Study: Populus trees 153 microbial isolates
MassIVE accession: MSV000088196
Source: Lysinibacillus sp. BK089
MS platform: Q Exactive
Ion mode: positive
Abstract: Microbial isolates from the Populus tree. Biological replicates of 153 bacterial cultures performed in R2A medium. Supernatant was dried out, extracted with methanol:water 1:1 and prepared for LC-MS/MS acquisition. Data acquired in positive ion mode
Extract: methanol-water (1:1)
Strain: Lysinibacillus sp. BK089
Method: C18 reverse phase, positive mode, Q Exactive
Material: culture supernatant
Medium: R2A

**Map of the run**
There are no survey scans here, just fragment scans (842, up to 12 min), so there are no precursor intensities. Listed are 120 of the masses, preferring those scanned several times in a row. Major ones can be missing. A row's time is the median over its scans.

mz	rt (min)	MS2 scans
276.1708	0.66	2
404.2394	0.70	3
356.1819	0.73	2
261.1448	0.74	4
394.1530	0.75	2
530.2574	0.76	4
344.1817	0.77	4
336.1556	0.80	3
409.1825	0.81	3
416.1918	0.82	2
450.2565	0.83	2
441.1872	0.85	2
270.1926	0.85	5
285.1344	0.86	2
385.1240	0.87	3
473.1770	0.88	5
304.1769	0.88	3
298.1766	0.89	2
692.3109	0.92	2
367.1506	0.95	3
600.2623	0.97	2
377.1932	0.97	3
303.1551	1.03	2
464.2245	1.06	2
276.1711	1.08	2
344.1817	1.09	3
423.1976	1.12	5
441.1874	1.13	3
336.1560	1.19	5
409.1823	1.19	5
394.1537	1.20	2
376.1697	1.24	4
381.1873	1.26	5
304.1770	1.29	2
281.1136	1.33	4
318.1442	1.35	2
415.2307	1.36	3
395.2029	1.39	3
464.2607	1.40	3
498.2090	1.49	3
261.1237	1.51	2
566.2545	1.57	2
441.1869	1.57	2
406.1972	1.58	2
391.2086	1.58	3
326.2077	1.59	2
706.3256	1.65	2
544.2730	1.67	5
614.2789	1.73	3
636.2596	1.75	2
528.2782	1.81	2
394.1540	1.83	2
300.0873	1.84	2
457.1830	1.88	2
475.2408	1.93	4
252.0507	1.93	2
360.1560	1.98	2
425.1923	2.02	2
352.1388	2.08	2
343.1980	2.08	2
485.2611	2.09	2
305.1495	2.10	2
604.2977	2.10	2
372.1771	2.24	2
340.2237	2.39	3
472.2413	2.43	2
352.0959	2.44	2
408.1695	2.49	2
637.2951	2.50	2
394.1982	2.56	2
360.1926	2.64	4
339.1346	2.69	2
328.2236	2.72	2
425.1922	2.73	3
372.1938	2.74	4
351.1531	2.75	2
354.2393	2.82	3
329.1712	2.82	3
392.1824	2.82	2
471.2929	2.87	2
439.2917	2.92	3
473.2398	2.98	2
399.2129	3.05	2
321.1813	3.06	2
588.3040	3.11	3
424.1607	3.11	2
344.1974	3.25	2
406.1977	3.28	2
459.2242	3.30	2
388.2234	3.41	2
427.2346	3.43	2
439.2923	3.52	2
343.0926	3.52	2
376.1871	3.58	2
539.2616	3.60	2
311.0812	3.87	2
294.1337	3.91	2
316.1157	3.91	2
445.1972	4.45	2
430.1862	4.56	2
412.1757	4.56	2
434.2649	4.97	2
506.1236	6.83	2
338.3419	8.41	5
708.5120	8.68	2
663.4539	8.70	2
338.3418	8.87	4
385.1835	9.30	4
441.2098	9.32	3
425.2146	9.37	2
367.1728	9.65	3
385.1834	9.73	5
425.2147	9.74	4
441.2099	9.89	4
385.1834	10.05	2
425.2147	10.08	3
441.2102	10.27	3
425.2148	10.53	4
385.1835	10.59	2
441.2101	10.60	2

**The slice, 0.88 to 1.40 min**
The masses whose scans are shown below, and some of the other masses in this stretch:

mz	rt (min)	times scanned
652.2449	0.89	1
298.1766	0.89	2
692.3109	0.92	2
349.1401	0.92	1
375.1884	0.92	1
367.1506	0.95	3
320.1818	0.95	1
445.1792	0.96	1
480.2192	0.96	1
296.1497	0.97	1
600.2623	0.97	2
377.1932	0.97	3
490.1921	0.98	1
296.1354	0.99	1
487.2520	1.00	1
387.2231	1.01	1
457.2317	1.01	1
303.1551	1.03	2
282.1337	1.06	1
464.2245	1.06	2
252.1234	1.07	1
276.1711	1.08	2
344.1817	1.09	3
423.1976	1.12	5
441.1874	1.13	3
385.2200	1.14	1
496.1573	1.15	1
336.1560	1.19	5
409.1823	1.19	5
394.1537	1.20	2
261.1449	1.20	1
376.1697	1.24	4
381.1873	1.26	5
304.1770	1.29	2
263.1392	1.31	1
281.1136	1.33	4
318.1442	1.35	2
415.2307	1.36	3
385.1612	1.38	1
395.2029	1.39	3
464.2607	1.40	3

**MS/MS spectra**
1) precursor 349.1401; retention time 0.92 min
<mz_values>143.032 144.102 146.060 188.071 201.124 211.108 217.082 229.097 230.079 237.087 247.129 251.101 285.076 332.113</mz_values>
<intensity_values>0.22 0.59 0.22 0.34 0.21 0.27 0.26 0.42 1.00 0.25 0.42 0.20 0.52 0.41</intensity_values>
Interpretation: Mass differences fit NH3 to 332.113, C8H13NO5 to 146.060. Best ion formula, uncertain: C17H21N2O6+. This scan alone may not settle the call. Estimated probability 0.66.

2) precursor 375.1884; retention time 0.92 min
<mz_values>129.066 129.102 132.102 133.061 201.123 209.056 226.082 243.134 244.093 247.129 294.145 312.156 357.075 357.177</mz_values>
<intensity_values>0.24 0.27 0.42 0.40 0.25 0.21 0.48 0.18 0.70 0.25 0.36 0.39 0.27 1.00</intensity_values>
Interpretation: Ion C15H27N4O7+, likely [M+H]+ of C15H26N4O7; structure open. Estimated probability 0.98.

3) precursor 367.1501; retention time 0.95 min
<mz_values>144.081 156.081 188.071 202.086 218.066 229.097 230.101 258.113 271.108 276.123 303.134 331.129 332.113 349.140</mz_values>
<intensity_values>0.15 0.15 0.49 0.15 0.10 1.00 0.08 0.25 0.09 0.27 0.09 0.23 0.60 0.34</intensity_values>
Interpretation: Mass differences fit H2O to 349.140, H2O + NH3 to 332.113, 2 H2O to 331.129. Assigned ions: 332.113 C17H18NO6+, 229.097 C13H13N2O2+. [M+H]+ of C17H22N2O7; probably 1-beta-D-Glucopyranosyl-L-tryptophan, NC(Cc1cn(C2OC(CO)C(O)C(O)C2O)c2ccccc12)C(=O)O or a near isomer. Estimated probability 0.84.

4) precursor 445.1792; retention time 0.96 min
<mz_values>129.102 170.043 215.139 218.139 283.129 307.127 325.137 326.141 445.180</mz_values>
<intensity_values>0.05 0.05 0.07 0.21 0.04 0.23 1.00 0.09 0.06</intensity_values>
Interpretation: Best ion formula, uncertain: C17H30N2NaO10+. Estimated probability 0.55.

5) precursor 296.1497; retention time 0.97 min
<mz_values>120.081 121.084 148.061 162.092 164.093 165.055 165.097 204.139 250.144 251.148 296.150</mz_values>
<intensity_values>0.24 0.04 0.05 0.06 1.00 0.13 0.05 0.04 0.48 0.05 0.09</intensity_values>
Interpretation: Mass differences fit CH2O2 to 250.144. Ion C15H22NO5+, likely [M+H]+ of C15H21NO5; structure open.

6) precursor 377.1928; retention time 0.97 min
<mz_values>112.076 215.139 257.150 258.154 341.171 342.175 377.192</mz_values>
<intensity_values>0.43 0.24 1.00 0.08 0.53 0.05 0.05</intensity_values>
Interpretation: Mass differences fit 2 H2O to 341.171, C6H10O5 to 215.139. Ion C16H29N2O8+, likely [M+H]+ of C16H28N2O8; structure open. Estimated probability 0.76.

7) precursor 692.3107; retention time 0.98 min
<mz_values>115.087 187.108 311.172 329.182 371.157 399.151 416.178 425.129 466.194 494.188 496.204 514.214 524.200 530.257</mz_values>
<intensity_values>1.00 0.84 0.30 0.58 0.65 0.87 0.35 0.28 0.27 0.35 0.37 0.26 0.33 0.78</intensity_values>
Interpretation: Mass differences fit C6H10O5 to 530.257. By mass alone: 115.087 C5H11N2O+.

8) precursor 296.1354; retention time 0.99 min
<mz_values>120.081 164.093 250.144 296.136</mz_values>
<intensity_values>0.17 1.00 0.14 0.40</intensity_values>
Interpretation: Mass differences fit C5H8O4 to 164.093. Ion C12H18N5O4+, likely [M+H]+ of C12H17N5O4; structure open. Estimated probability 0.96. Class: Purine nucleosides.
Possible structures for C12H17N5O4 [M+H]+ (probability): N6,N6-Dimethyladenosine, CN(C)c1ncnc2c1ncn2C1OC(CO)C(O)C1O: 16%; n6-ethyladenosine, CCNc1ncnc2c1ncn2C1OC(CO)C(O)C1O: 3%; other: 81%

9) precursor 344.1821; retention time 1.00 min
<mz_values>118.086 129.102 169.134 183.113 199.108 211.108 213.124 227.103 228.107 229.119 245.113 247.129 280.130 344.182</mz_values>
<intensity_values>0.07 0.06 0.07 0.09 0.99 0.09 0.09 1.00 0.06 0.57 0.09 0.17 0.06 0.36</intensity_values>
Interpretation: [M+H]+ of C15H25N3O6; a weak lead is Pro-Glu-Val, CC(C)C(NC(=O)C(CCC(=O)O)NC(=O)C1CCCN1)C(=O)O or something close to it. Estimated probability 0.61. Class: Carboxylic acids and derivatives.

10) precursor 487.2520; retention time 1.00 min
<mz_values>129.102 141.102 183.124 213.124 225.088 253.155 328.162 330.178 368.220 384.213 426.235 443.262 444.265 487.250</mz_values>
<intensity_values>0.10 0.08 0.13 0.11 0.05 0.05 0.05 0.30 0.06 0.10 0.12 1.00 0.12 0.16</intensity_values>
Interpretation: Mass differences fit CO2 to 443.262. By mass alone: 141.102 C7H13N2O+.

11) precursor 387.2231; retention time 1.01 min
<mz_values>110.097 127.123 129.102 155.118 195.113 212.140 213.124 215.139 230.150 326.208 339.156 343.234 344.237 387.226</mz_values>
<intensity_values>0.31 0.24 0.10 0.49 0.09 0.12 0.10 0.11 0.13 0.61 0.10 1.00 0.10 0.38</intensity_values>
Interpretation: Mass differences fit CO2 to 343.234. Ion C17H31N4O6+, likely [M+H]+ of C17H30N4O6; structure open. This scan alone may not settle the call. Estimated probability 0.84.

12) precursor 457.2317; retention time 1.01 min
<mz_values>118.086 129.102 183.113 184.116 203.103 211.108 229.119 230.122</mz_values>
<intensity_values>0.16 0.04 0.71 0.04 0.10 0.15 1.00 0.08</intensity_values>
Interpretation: Assigned product ions: 229.119 C10H17N2O4+, 211.108 C10H15N2O3+, 203.103 C8H15N2O4+, 183.113 C9H15N2O2+, 118.086 C5H12NO2+. Best ion formula, uncertain: C20H33N4O8+. Estimated probability 0.79. Class: Carboxylic acids and derivatives.

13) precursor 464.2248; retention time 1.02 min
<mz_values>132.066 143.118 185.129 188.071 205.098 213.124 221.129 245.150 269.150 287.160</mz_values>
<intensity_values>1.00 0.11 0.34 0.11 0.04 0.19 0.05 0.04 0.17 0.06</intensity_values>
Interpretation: Fragments: 269.150 C13H21N2O4+, 213.124 C10H17N2O3+, 185.129 C9H17N2O2+, 132.066 C5H10NO3+. Ion C19H34N3O10+, likely [M+H]+ of C19H33N3O10; structure open. Estimated probability 0.89.

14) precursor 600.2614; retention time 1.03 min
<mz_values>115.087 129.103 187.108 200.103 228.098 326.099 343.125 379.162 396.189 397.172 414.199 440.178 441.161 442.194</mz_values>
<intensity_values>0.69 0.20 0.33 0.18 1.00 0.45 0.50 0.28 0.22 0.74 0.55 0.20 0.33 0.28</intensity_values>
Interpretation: By mass alone: 115.087 C5H11N2O+.

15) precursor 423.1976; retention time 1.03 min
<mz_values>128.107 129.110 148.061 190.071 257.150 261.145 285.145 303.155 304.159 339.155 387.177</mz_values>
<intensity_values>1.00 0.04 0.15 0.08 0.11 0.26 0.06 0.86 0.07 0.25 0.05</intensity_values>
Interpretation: Mass differences fit C6H10O5 to 261.145. [M+H]+ of C17H30N2O10; a weak lead is N-Fructosyl isoleucylglutamate, CCC(C)C(NCC1(O)OCC(O)C(O)C1O)C(=O)NC(CCC(=O)O)C(=O)O or something close to it. Estimated probability 0.52.

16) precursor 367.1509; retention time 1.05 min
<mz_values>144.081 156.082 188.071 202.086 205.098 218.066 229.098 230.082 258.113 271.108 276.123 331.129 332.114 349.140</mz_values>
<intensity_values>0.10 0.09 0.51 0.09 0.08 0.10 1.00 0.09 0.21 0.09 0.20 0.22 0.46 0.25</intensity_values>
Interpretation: Mass differences fit H2O to 349.140, H2O + NH3 to 332.114, 2 H2O to 331.129. [M+H]+ of C17H22N2O7; probably 1-beta-D-Glucopyranosyl-L-tryptophan, NC(Cc1cn(C2OC(CO)C(O)C(O)C2O)c2ccccc12)C(=O)O or a near isomer. Estimated probability 0.84.

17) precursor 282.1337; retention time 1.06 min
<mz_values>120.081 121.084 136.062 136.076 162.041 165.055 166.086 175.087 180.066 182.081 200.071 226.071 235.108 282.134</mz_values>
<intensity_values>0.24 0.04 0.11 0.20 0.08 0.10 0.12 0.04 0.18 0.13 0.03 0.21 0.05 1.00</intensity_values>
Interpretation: Mass differences fit C4H8 to 226.071, C6H10O4 to 136.076. Ion C14H20NO5+, likely [M+H]+ of C14H19NO5; structure open. Estimated probability 0.77.
Possible structures for C14H19NO5 [M+H]+ (probability): CC(C)(C)OC(=O)NC(Cc1ccc(O)cc1)C(=O)O: 14%; O=C(CCCCO)NC(Cc1ccc(O)cc1)C(=O)O (in silico): 4%; other: 82%

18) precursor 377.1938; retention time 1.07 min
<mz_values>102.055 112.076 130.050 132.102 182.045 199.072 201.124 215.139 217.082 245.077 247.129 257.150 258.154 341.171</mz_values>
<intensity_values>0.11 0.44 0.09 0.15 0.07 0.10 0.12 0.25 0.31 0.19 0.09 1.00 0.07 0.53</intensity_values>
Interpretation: By mass alone: 132.102 C6H14NO2+, 130.050 C5H8NO3+, 112.076 C6H10NO+, 102.055 C4H8NO2+.

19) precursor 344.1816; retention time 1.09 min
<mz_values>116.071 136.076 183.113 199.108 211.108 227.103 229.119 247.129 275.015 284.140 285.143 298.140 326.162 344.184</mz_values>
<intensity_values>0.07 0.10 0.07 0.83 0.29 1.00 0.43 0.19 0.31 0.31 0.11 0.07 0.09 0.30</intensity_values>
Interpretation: Assigned product ions: 229.119 C10H17N2O4+, 227.103 C10H15N2O4+, 199.108 C9H15N2O3+. [M+H]+ of C15H25N3O6; a weak lead is Pro-Glu-Val, CC(C)C(NC(=O)C(CCC(=O)O)NC(=O)C1CCCN1)C(=O)O or something close to it. Estimated probability 0.50.

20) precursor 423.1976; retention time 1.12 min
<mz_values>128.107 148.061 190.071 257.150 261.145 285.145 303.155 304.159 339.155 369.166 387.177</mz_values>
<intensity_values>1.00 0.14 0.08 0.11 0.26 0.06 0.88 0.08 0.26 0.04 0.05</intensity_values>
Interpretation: Mass differences fit C6H10O5 to 261.145. Assigned product ions: 303.155 C13H23N2O6+, 261.145 C11H21N2O5+, 128.107 C7H14NO+. [M+H]+ of C17H30N2O10; a weak lead is N-Fructosyl isoleucylglutamate, CCC(C)C(NCC1(O)OCC(O)C(O)C1O)C(=O)NC(CCC(=O)O)C(=O)O or something close to it. Estimated probability 0.52.

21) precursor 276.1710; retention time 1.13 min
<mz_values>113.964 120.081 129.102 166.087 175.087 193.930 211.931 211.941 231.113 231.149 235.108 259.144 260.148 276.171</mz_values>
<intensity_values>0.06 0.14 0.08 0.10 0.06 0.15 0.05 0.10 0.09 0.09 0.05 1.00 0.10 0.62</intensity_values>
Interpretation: Mass differences fit NH3 to 259.144. Fragment formulas: 259.144 C15H19N2O2+, 231.149 C14H19N2O+, 166.087 C9H12NO2+. Best ion formula, uncertain: C15H22N3O2+. Estimated probability 0.61.
Possible structures for C15H21N3O2 [M+H]+ (probability): 3-(4-aminobutyl)-6-benzylpiperazine-2,5-dione, NCCCCC1NC(=O)C(Cc2ccccc2)NC1=O: 28%; other: 72%

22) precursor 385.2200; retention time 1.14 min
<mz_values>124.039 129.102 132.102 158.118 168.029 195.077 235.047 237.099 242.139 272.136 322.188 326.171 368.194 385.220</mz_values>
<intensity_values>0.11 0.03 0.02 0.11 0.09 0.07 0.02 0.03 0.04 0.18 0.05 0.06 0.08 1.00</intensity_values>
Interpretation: Mass differences fit NH3 to 368.194. By mass alone: 158.118 C8H16NO2+, 132.102 C6H14NO2+, 124.039 C6H6NO2+.

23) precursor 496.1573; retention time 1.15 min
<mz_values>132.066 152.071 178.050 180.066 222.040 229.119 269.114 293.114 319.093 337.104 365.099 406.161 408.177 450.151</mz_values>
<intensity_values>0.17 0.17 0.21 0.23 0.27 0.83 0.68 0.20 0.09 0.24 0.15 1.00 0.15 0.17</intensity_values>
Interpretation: Mass differences fit CH2O2 to 450.151. By mass alone: 152.071 C8H10NO2+, 132.066 C5H10NO3+. Tentative formulas, best first: C21H26N3O11+ 0.43; C22H30N3O6S2+ 0.32.

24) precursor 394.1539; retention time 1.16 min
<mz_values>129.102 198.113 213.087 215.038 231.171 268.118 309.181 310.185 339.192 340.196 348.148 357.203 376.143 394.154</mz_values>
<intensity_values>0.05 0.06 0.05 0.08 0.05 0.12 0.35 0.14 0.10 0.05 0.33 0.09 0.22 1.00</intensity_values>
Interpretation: Mass differences fit H2O to 376.143, CH2O2 to 348.148.

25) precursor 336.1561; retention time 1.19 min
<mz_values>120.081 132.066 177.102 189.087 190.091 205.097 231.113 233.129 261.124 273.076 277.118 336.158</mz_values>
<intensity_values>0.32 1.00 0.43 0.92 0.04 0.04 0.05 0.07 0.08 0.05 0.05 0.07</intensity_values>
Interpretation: Best ion formula, uncertain: C16H22N3O5+. The call may need more than this one scan. Estimated probability 0.60.

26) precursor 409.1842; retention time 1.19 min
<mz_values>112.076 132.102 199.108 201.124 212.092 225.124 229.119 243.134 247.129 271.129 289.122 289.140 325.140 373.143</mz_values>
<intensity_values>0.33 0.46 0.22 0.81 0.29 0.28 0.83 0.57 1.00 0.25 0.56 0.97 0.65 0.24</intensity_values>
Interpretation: Ion C16H29N2O10+, likely [M+H]+ of C16H28N2O10; structure open. Estimated probability 0.77.

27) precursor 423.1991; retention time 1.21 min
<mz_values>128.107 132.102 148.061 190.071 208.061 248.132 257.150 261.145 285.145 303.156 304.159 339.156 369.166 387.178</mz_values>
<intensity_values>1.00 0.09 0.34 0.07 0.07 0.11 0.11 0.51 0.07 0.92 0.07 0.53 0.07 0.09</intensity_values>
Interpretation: [M+H]+ of C17H30N2O10; a weak lead is N-Fructosyl isoleucylglutamate, CCC(C)C(NCC1(O)OCC(O)C(O)C1O)C(=O)NC(CCC(=O)O)C(=O)O or something close to it. Estimated probability 0.52.

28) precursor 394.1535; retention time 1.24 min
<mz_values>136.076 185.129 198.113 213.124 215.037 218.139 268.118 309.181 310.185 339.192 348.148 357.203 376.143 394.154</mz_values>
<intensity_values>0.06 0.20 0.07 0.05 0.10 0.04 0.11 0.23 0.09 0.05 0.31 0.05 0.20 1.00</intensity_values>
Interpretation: Mass differences fit H2O to 376.143, CH2O2 to 348.148. By mass alone: 136.076 C8H10NO+.

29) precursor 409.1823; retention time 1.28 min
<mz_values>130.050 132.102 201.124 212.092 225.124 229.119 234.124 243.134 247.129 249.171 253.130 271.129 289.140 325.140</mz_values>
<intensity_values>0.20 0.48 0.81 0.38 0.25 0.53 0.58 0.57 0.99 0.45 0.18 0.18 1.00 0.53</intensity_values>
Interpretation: Mass differences fit C6H10O5 to 247.129, C6H12O6 to 229.119. Peaks explained: 289.140 C12H21N2O6+, 247.129 C10H19N2O5+, 201.124 C9H17N2O3+. Ion C16H29N2O10+, likely [M+H]+ of C16H28N2O10; structure open. Estimated probability 0.79.

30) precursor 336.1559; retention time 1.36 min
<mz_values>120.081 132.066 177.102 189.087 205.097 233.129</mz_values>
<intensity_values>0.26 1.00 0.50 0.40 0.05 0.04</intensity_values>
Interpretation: Ion C16H22N3O5+, likely [M+H]+ of C16H21N3O5; structure open. Estimated probability 0.98. Class: Carboxylic acids and derivatives.
Possible structures for C16H21N3O5 [M+H]+ (probability): NC(Cc1ccccc1)C(=O)NCC(=O)N1CC(O)CC1C(=O)O (in silico): 21%; other: 79%

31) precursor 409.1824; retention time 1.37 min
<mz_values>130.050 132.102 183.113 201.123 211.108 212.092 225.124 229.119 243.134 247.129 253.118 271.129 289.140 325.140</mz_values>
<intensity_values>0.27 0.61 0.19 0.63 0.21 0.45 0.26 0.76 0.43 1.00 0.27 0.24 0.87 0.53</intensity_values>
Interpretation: Mass differences fit C6H10O5 to 247.129, C6H12O6 to 229.119. Ion C16H29N2O10+, likely [M+H]+ of C16H28N2O10; structure open. Estimated probability 0.79.

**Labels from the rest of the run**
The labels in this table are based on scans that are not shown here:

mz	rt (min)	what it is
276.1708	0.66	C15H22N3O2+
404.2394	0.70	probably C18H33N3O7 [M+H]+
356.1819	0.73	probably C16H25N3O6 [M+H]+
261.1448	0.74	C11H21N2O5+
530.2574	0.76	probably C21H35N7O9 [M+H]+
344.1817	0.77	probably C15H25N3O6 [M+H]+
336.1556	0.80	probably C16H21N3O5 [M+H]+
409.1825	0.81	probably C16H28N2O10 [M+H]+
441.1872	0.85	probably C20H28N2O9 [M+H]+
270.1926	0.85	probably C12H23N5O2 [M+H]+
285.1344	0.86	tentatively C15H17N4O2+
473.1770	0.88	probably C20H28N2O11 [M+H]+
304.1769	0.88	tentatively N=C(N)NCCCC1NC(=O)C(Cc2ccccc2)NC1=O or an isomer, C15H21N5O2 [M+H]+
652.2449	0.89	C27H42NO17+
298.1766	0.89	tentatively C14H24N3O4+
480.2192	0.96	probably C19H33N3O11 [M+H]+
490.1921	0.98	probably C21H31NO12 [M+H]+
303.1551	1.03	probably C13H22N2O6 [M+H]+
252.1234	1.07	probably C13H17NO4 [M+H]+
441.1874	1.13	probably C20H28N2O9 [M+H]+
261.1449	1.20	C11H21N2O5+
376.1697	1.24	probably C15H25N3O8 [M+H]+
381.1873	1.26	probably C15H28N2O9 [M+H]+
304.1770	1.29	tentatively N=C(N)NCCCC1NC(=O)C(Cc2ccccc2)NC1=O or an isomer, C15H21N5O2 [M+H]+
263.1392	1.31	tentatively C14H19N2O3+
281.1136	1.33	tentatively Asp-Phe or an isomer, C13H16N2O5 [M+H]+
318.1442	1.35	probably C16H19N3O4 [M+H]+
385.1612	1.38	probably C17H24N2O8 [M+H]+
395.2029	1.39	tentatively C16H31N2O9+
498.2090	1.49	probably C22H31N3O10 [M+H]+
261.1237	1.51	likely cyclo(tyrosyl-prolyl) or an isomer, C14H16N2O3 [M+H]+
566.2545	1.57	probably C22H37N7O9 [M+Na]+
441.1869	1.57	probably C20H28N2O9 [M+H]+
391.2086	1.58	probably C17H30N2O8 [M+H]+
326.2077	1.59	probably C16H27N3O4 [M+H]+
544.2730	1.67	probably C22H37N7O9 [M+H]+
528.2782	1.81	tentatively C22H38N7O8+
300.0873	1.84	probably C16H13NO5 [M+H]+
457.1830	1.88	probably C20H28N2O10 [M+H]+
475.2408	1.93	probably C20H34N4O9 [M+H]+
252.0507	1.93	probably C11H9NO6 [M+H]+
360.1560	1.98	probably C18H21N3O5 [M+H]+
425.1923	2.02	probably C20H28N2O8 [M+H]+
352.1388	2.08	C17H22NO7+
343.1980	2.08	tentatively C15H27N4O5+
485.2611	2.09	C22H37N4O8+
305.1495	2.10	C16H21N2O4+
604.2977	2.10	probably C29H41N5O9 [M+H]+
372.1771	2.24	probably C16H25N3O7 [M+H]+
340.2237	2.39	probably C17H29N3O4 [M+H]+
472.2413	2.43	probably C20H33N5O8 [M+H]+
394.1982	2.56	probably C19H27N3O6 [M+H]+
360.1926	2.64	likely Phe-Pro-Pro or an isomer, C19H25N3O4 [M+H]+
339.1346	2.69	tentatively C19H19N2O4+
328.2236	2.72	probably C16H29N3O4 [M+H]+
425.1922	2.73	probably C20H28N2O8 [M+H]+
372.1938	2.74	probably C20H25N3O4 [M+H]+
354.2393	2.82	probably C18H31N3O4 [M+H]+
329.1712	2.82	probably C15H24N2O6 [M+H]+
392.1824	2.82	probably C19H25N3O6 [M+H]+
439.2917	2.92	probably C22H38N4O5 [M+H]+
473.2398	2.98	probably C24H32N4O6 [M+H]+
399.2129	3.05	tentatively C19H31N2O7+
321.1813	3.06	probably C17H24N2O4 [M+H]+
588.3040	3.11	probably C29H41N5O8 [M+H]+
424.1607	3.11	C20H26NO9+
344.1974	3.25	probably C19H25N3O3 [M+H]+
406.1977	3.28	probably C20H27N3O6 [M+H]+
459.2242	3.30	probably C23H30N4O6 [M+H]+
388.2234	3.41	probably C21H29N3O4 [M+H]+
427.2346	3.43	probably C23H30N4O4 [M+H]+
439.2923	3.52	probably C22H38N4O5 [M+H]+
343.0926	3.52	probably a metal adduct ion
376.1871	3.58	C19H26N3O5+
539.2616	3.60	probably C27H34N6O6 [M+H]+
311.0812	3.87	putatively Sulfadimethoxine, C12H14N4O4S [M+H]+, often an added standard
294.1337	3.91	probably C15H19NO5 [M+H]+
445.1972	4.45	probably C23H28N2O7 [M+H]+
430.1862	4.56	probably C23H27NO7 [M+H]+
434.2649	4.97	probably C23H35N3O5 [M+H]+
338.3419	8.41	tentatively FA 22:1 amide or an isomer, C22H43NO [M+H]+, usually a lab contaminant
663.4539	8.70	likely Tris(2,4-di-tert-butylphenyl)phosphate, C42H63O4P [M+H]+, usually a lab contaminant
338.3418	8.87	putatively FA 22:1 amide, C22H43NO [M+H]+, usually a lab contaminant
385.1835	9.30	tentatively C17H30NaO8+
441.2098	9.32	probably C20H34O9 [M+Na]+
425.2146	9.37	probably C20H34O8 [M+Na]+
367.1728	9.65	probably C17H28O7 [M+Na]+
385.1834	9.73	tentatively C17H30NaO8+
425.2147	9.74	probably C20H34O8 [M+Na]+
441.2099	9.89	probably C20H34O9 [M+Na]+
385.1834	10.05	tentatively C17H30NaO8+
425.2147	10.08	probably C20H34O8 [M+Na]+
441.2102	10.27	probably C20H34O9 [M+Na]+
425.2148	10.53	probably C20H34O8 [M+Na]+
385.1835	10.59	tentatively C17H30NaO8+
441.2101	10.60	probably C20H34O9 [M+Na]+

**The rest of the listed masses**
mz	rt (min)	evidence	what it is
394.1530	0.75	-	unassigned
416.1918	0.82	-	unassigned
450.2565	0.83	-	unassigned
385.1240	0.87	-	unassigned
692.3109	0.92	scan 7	unassigned
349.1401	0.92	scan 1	tentatively C17H21N2O6+
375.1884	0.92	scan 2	probably C15H26N4O7 [M+H]+
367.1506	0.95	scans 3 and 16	likely 1-beta-D-Glucopyranosyl-L-tryptophan or an isomer, C17H22N2O7 [M+H]+
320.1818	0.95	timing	probably [M+NH4]+ of the molecule that gives 303.1551 (C13H22N2O6)
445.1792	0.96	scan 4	tentatively C17H30N2NaO10+
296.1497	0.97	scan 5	probably C15H21NO5 [M+H]+
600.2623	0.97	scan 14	unassigned
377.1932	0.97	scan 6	probably C16H28N2O8 [M+H]+
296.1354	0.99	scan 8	probably C12H17N5O4 [M+H]+
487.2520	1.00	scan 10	unassigned
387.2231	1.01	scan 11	probably C17H30N4O6 [M+H]+
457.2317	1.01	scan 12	tentatively C20H33N4O8+
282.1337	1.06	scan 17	probably C14H19NO5 [M+H]+
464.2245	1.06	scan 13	probably C19H33N3O10 [M+H]+
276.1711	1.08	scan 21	tentatively C15H22N3O2+
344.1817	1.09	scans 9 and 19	tentatively Pro-Glu-Val or an isomer, C15H25N3O6 [M+H]+
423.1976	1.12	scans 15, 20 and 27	tentatively N-Fructosyl isoleucylglutamate or an isomer, C17H30N2O10 [M+H]+
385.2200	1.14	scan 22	unassigned
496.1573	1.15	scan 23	unassigned
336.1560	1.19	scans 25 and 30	probably C16H21N3O5 [M+H]+
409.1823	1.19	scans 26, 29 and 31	probably C16H28N2O10 [M+H]+
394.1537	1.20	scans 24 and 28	unassigned
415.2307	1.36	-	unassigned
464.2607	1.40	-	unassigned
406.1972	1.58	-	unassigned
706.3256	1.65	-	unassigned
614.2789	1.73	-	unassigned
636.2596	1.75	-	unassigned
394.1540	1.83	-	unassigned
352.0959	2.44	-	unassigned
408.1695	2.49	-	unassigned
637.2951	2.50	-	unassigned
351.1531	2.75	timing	probably [M+Na]+ of the molecule that gives 329.1712 (C15H24N2O6)
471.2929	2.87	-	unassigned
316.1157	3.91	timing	probably [M+Na]+ of the molecule that gives 294.1337 (C15H19NO5)
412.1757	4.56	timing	probably [M+H-H2O]+ of the molecule that gives 430.1862 (C23H27NO7)
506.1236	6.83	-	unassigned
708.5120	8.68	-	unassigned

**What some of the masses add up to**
- At 1.03 min, 2 masses probably come from one molecule, C13H22N2O6: 303.1551 [M+H]+ and 320.1818 [M+NH4]+.
- At 2.82 min, 2 masses probably come from one molecule, C15H24N2O6: 329.1712 [M+H]+ and 351.1531 [M+Na]+.
- At 3.91 min, 2 masses probably come from one molecule, C15H19NO5: 294.1337 [M+H]+ and 316.1157 [M+Na]+.
- At 4.56 min, 2 masses probably come from one molecule, C23H27NO7: 430.1862 [M+H]+ and 412.1757 [M+H-H2O]+.